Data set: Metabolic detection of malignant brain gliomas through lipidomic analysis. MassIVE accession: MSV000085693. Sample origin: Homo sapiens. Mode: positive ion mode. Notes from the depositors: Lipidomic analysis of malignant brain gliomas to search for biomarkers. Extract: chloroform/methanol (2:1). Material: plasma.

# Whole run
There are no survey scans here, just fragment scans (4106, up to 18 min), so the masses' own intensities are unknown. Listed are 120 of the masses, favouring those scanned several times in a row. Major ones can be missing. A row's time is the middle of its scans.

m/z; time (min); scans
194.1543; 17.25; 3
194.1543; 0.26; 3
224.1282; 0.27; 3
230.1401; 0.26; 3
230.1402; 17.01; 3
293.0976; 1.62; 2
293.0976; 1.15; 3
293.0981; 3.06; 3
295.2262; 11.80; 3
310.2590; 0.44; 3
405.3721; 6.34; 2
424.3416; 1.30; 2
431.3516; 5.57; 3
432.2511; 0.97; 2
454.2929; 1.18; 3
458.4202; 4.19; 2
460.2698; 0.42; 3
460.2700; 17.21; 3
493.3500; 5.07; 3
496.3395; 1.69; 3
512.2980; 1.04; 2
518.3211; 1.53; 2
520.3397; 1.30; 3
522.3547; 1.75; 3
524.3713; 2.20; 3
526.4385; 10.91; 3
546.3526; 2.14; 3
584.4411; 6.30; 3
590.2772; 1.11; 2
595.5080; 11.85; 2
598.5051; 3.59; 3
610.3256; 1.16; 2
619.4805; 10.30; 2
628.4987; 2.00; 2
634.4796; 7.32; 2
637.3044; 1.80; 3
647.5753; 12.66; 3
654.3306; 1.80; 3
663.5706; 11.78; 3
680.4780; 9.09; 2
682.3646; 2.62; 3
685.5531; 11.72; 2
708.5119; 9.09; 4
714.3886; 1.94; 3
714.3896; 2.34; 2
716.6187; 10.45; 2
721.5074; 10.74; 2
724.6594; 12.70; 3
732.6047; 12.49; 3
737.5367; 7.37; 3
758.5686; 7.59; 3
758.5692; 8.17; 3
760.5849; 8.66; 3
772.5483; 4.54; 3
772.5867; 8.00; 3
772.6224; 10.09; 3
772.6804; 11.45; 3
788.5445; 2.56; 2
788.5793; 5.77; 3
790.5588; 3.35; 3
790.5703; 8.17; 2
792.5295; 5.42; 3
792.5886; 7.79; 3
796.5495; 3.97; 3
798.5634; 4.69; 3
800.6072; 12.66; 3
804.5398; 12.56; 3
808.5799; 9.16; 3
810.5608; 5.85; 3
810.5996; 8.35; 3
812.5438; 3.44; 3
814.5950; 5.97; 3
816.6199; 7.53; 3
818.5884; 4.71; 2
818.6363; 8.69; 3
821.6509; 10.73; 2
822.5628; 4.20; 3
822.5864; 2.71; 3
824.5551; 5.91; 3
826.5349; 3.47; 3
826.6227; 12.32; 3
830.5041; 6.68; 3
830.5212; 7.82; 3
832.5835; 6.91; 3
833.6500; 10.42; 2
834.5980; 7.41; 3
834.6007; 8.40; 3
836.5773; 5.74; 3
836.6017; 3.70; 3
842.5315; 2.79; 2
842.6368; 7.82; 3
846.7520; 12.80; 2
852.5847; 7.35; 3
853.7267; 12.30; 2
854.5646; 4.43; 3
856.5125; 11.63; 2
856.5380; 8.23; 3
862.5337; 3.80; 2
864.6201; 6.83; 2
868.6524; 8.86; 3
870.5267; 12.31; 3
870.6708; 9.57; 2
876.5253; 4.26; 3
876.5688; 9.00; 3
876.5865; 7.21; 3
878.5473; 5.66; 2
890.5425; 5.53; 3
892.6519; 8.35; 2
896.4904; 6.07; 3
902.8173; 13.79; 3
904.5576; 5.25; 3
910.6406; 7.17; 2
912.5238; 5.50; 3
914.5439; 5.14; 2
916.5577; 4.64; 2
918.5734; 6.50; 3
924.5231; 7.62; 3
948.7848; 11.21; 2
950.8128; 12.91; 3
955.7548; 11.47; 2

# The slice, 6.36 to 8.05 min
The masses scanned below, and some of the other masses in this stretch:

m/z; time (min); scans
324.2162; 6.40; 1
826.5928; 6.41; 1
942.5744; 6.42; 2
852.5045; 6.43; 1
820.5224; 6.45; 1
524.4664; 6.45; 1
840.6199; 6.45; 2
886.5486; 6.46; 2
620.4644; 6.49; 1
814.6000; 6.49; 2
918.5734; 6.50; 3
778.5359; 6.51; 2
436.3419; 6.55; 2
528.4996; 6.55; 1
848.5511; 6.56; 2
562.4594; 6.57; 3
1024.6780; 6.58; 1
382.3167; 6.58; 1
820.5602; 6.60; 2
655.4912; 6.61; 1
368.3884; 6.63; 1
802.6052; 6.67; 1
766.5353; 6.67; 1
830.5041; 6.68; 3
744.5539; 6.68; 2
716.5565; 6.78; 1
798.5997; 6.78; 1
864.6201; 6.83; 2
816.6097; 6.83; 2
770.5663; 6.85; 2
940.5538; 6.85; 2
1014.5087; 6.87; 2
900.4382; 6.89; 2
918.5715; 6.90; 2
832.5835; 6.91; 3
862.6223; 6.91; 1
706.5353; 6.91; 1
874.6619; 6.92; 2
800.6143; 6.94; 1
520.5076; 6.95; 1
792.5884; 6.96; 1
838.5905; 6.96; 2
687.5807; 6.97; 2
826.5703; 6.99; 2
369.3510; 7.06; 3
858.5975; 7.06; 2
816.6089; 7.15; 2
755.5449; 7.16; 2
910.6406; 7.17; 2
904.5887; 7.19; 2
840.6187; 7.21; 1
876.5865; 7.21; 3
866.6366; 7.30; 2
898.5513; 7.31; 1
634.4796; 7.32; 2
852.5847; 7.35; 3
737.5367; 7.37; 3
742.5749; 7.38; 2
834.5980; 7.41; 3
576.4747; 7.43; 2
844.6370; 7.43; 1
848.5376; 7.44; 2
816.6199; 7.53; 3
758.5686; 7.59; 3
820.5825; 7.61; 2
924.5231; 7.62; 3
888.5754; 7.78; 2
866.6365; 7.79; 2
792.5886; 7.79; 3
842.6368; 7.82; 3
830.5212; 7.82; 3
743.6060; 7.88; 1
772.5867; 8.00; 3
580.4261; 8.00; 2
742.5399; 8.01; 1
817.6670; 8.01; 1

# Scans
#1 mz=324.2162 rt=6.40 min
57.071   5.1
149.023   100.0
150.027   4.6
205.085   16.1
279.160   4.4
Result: Tentatively 2-O-(3-methylbutyl) 1-O-pentyl benzene-1,2-dicarboxylate, CCCCCOC(=O)c1ccccc1C(=O)OCCC(C)C or a related isomer (C18H26O4, [M+NH4]+). Estimated probability 0.51.
Annotated peaks:
- 279.160 C16H23O4+ (C2H7N lost)
- 149.023 C8H5O3+
- 57.071 C4H9+

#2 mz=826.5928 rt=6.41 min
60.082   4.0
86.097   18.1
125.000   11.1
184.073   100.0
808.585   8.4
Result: Ion C46H85NO9P+, likely [M+H]+ of C46H84NO9P; structure open. Estimated probability 0.87.
Annotated peaks:
- 808.585 C46H83NO8P+ (H2O lost)
- 125.000 C2H6O4P+
- 86.097 C5H12N+
- 60.082 C3H10N+

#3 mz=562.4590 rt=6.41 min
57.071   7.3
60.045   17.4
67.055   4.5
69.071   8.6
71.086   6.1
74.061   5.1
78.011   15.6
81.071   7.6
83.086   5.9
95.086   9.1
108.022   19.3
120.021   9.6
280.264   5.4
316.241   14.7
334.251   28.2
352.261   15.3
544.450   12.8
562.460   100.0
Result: Losses from the precursor: H2O to 544.450. Small ions: 95.086 C7H11+, 83.086 C6H11+, 81.071 C6H9+, 74.061 C3H8NO+, 71.086 C5H11+, 69.071 C5H9+, 67.055 C5H7+, 60.045 C2H6NO+, 57.071 C4H9+. Candidate ion formulas, none certain: C31H65NO5P+ 0.42.

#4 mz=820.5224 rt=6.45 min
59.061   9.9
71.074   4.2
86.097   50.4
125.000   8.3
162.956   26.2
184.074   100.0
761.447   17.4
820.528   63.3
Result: Small ions: 86.097 C5H12N+, 59.061 C2H7N2+.

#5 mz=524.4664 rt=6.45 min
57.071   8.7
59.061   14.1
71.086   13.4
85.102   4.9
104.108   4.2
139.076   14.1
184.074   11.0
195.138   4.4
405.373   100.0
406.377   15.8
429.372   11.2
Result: Ion formula probably C32H62NO4+. This ion alone may not settle the call. Estimated probability 0.68.
Annotated peaks:
- 429.372 C29H49O2+
- 405.373 C27H49O2+
- 195.138 C12H19O2+
- 139.076 C8H11O2+
- 104.108 C5H14NO+
- 85.102 C6H13+
- 71.086 C5H11+
- 57.071 C4H9+

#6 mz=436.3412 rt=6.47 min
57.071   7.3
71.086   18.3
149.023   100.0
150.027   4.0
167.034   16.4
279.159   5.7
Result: Ion C26H46NO4+, likely [M+NH4]+ of C26H42O4; structure open. Estimated probability 0.93.
Possible structures for C26H42O4 [M+NH4]+ (probability):
- Dinonyl phthalate, CCCCCCCCCOC(=O)c1ccccc1C(=O)OCCCCCCCCC (0.11)
- Octyl decyl phthalate, CCCCCCCCCCOC(=O)c1ccccc1C(=O)OCCCCCCCC (0.05)
- 1-O-heptyl 2-O-undecyl benzene-1,2-dicarboxylate, CCCCCCCCCCCOC(=O)c1ccccc1C(=O)OCCCCCCC (0.04)
- bis(2-ethylheptyl) benzene-1,2-dicarboxylate, CCCCCC(CC)COC(=O)c1ccccc1C(=O)OCC(CC)CCCCC (0.03)
- none of these (0.77)
Annotated peaks:
- 279.159 C16H23O4+
- 167.034 C8H7O4+
- 149.023 C8H5O3+
- 71.086 C5H11+
- 57.071 C4H9+

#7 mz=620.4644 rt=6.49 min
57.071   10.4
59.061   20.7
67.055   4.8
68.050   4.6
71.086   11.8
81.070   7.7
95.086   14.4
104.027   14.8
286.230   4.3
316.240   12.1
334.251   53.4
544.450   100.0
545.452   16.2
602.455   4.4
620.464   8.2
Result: Small ions: 95.086 C7H11+, 81.070 C6H9+, 71.086 C5H11+, 59.061 C2H7N2+, 57.071 C4H9+. Candidate ion formulas, none certain: C35H62N3O6+ 0.28.

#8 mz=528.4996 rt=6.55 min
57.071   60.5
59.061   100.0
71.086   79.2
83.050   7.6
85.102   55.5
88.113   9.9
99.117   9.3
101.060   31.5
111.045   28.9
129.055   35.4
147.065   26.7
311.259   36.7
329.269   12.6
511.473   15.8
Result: Ion C32H66NO4+, likely [M+NH4]+ of C32H62O4; structure open. Estimated probability 0.90.
Possible structures for C32H62O4 [M+NH4]+ (probability):
- bis(11-methyldodecyl) hexanedioate, CC(C)CCCCCCCCCCOC(=O)CCCCC(=O)OCCCCCCCCCCC(C)C (0.16)
- ditridecyl hexanedioate, CCCCCCCCCCCCCOC(=O)CCCCC(=O)OCCCCCCCCCCCCC (0.12)
- none of these (0.72)
Annotated peaks:
- 511.473 C32H63O4+ (NH3 lost)
- 329.269 C19H37O4+
- 147.065 C6H11O4+
- 129.055 C6H9O3+
- 111.045 C6H7O2+
- 101.060 C5H9O2+
- 99.117 C7H15+
- 85.102 C6H13+
- 83.050 C5H7O+
- 71.086 C5H11+
- 57.071 C4H9+

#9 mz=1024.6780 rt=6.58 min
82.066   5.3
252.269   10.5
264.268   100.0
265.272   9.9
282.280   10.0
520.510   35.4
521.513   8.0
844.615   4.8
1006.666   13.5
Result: Ion C52H98NO18+, likely [M+H]+ of C52H97NO18; structure open. Estimated probability 0.98. Class: Sphingolipids.
Possible structures for C52H97NO18 [M+H]+ (probability):
- CCCCCCCCCCCCCC=CC(O)C(COC1OC(CO)C(OC2OC(CO)C(OC3OC(CO)C(O)C(O)C3O)C(O)C2O)C(O)C1O)NC(=O)CCCCCCCCCCCCCCC (0.29)
- iGb3Cer d18:1/16:0, CCCCCCCCCCCCCC=CC(O)C(COC1OC(CO)C(OC2OC(CO)C(O)C(OC3OC(CO)C(O)C(O)C3O)C2O)C(O)C1O)NC(=O)CCCCCCCCCCCCCCC (0.09)
- CCCCCCCCCCCCCC=CC(O)C(COC1OC(COC2OC(COC3OC(CO)C(O)C(O)C3O)C(O)C(O)C2O)C(O)C(O)C1O)NC(=O)CCCCCCCCCCCCCCC (0.05)
- none of these (0.57)
Annotated peaks:
- 1006.666 C52H96NO17+ (H2O lost)
- 844.615 C46H86NO12+
- 282.280 C18H36NO+
- 264.268 C18H34N+
- 252.269 C17H34N+
- 82.066 C5H8N+

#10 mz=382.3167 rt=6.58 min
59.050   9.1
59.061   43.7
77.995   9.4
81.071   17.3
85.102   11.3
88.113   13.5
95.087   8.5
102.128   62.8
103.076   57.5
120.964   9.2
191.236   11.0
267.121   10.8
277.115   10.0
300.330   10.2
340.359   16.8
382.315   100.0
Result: Small ions: 102.128 C6H16N+, 88.113 C5H14N+, 85.102 C6H13+, 81.071 C6H9+, 59.061 C2H7N2+, 59.050 C3H7O+. Candidate ion formulas, none certain: C20H40N5O2+ 0.19.

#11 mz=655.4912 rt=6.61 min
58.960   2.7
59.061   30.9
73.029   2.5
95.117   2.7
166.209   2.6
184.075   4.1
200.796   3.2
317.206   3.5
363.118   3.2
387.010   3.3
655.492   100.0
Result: Ion formula probably C39H68NaO6+. This scan alone may not settle the call.

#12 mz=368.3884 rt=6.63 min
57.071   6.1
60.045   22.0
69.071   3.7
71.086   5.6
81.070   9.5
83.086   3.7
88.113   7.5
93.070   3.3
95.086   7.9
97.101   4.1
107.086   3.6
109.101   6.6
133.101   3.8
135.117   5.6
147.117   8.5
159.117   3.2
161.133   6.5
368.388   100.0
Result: Ion C24H50NO+, likely [M+H]+ of C24H49NO; structure open. Estimated probability 0.85.
Possible structures for C24H49NO [M+H]+ (probability):
- N-docosylacetamide, CCCCCCCCCCCCCCCCCCCCCCNC(C)=O (0.15)
- none of these (0.85)
Annotated peaks:
- 368.388 C24H50NO+ precursor
- 135.117 C10H15+
- 109.101 C8H13+
- 107.086 C8H11+
- 97.101 C7H13+
- 95.086 C7H11+
- 93.070 C7H9+
- 88.113 C5H14N+
- 83.086 C6H11+
- 81.070 C6H9+
- 71.086 C5H11+
- 69.071 C5H9+
- 60.045 C2H6NO+
- 57.071 C4H9+

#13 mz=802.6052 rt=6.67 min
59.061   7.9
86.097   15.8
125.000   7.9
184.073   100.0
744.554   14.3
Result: Small ions: 86.097 C5H12N+, 59.061 C2H7N2+.

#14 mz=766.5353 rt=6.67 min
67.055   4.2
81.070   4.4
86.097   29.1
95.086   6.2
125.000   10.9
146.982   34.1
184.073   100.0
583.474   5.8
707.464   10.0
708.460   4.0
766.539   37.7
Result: Ion formula probably C41H78NNaO8P+. Estimated probability 0.77.
Annotated peaks:
- 766.539 C41H78NNaO8P+ precursor
- 708.460 C37H68NNaO8P+ (C4H10 lost)
- 707.464 C38H69NaO8P+ (C3H9N lost)
- 146.982 C2H5NaO4P+
- 95.086 C7H11+
- 86.097 C5H12N+
- 81.070 C6H9+
- 67.055 C5H7+

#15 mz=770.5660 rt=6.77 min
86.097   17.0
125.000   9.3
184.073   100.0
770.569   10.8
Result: Ion formula C43H81NO8P+; adduct and structure open. Estimated probability 1.00.
Annotated peaks:
- 770.569 C43H81NO8P+ precursor
- 125.000 C2H6O4P+
- 86.097 C5H12N+

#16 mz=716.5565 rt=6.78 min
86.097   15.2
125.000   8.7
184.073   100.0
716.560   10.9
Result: Lipid: PC O-32:2 (C40H78NO7P, [M+H]+).
Annotated peaks:
- 716.560 C40H79NO7P+ precursor
- 125.000 C2H6O4P+
- 86.097 C5H12N+

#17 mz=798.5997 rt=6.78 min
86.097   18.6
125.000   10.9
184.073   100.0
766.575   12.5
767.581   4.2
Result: Ion formula C45H85NO8P+; adduct and structure open. Estimated probability 0.99.
Annotated peaks:
- 766.575 C44H81NO7P+ (CH4O lost)
- 125.000 C2H6O4P+
- 86.097 C5H12N+

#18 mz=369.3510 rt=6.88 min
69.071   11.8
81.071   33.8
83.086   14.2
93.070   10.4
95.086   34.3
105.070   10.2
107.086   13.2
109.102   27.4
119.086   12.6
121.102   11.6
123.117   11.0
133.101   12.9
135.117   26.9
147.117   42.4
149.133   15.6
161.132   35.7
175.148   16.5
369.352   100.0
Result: Ion formula C27H45+; adduct and structure open. Estimated probability 1.00.
Annotated peaks:
- 369.352 C27H45+ precursor
- 175.148 C13H19+
- 161.132 C12H17+
- 149.133 C11H17+
- 147.117 C11H15+
- 135.117 C10H15+
- 133.101 C10H13+
- 123.117 C9H15+
- 121.102 C9H13+
- 119.086 C9H11+
- 109.102 C8H13+
- 107.086 C8H11+
- 105.070 C8H9+
- 95.086 C7H11+
- 93.070 C7H9+
- 83.086 C6H11+
- 81.071 C6H9+
- 69.071 C5H9+

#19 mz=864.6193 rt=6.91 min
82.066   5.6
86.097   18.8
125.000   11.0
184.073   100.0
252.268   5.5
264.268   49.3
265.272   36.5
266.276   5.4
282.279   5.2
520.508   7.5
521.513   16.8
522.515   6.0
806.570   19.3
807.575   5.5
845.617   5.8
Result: Small ions: 86.097 C5H12N+, 82.066 C5H8N+.

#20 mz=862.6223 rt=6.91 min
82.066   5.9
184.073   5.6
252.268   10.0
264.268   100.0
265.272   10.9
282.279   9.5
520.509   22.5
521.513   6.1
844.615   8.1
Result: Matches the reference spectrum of Hex2Cer 18:1;O2/16:0: C46H87NO13, ion [M+H]+. Double-bond positions are not determined.
Annotated peaks:
- 844.615 C46H86NO12+ (H2O lost)
- 520.509 C34H66NO2+
- 282.279 C18H36NO+
- 264.268 C18H34N+
- 252.268 C17H34N+
- 82.066 C5H8N+

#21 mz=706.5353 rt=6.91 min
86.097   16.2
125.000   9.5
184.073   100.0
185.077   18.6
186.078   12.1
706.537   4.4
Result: phosphatidylcholine; PC 30:0; C38H76NO8P; [M+H]+.
Annotated peaks:
- 706.537 C38H77NO8P+ precursor
- 125.000 C2H6O4P+
- 86.097 C5H12N+

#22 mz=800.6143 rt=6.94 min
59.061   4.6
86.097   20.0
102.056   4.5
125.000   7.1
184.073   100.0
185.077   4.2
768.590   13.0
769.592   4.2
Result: Ion formula C45H87NO8P+; adduct and structure open. Estimated probability 1.00. Class: Glycerophospholipids.
Annotated peaks:
- 768.590 C44H83NO7P+ (CH4O lost)
- 125.000 C2H6O4P+
- 102.056 C4H8NO2+
- 86.097 C5H12N+

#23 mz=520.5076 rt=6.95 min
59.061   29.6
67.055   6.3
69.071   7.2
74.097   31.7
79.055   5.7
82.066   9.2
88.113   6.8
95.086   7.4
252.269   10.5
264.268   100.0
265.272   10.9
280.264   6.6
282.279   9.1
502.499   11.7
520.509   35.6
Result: Ion formula C34H66NO2+; adduct and structure open. Estimated probability 0.99.
Annotated peaks:
- 520.509 C34H66NO2+ precursor
- 502.499 C34H64NO+ (H2O lost)
- 282.279 C18H36NO+
- 280.264 C18H34NO+
- 264.268 C18H34N+
- 252.269 C17H34N+
- 95.086 C7H11+
- 88.113 C5H14N+
- 82.066 C5H8N+
- 79.055 C6H7+
- 74.097 C4H12N+
- 69.071 C5H9+
- 67.055 C5H7+

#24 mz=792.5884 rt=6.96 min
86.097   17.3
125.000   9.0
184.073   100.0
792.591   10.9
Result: ether phosphatidylcholine; PC O-38:6; C46H82NO7P; [M+H]+.
Annotated peaks:
- 792.591 C46H83NO7P+ precursor
- 125.000 C2H6O4P+
- 86.097 C5H12N+

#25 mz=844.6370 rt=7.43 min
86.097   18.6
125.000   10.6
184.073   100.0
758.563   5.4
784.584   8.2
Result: Ion formula probably C47H91NO9P+. Estimated probability 0.65.
Annotated peaks:
- 784.584 C44H83NO8P+ (C3H8O lost)
- 125.000 C2H6O4P+
- 86.097 C5H12N+

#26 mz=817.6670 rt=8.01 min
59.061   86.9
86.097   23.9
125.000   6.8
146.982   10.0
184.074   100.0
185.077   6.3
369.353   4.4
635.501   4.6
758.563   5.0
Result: Small ions: 86.097 C5H12N+, 59.061 C2H7N2+.

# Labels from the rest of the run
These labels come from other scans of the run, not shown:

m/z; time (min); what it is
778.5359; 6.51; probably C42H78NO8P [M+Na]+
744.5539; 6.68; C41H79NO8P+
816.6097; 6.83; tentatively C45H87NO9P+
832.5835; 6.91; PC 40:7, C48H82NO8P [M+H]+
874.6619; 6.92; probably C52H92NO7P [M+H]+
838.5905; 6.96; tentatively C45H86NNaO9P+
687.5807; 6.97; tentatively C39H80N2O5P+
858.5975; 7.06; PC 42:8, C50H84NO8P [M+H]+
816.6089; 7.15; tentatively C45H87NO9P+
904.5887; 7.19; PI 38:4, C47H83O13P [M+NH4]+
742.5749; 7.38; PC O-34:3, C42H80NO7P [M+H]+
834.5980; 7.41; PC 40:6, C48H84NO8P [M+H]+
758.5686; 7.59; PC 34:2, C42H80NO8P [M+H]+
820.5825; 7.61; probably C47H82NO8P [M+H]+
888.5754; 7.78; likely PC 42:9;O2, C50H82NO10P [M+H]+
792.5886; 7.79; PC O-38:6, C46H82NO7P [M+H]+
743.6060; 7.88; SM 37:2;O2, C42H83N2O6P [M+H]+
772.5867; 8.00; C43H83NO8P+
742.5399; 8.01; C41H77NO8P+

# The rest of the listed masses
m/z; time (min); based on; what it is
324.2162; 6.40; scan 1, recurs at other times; tentatively 2-O-(3-methylbutyl) 1-O-pentyl benzene-1,2-dicarboxylate or an isomer, C18H26O4 [M+NH4]+, usually a lab contaminant (perhaps background, or a peak's tail)
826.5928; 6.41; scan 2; probably C46H84NO9P [M+H]+
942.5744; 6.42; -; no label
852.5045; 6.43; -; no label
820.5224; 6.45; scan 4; no label
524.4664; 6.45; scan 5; tentatively C32H62NO4+
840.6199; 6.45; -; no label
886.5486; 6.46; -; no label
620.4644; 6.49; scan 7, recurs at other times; no label (perhaps background, or a peak's tail)
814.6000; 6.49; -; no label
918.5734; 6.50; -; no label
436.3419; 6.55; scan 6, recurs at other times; probably C26H42O4 [M+NH4]+ (perhaps background, or a peak's tail)
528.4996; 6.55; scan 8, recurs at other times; probably C32H62O4 [M+NH4]+ (perhaps background, or a peak's tail)
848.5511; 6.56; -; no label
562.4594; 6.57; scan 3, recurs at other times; no label (perhaps background, or a peak's tail)
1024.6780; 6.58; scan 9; probably C52H97NO18 [M+H]+
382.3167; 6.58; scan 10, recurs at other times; no label (perhaps background, or a peak's tail)
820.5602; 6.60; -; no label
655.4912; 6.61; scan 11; tentatively C39H68NaO6+
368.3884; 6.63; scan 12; probably C24H49NO [M+H]+
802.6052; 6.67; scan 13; no label
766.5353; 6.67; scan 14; tentatively C41H78NNaO8P+
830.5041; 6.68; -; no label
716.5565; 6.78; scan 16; PC O-32:2, C40H78NO7P [M+H]+
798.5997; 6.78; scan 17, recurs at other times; C45H85NO8P+ (perhaps background, or a peak's tail)
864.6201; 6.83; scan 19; no label
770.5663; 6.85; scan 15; C43H81NO8P+
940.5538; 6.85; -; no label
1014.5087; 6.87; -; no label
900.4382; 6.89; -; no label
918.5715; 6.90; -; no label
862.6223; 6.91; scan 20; putatively Hex2Cer 18:1;O2/16:0, C46H87NO13 [M+H]+
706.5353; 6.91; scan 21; PC 30:0, C38H76NO8P [M+H]+
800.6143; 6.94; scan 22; C45H87NO8P+
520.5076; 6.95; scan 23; C34H66NO2+
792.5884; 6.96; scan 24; PC O-38:6, C46H82NO7P [M+H]+
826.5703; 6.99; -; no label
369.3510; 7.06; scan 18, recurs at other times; C27H45+ (perhaps background, or a peak's tail)
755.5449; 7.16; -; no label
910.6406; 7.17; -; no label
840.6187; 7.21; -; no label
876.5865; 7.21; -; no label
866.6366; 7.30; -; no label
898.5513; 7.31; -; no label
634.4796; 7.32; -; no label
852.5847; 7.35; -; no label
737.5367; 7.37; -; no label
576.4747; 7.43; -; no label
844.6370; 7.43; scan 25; tentatively C47H91NO9P+
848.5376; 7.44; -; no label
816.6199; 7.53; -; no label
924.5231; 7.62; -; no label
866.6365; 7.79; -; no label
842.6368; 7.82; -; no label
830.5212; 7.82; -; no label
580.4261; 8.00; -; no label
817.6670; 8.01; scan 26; no label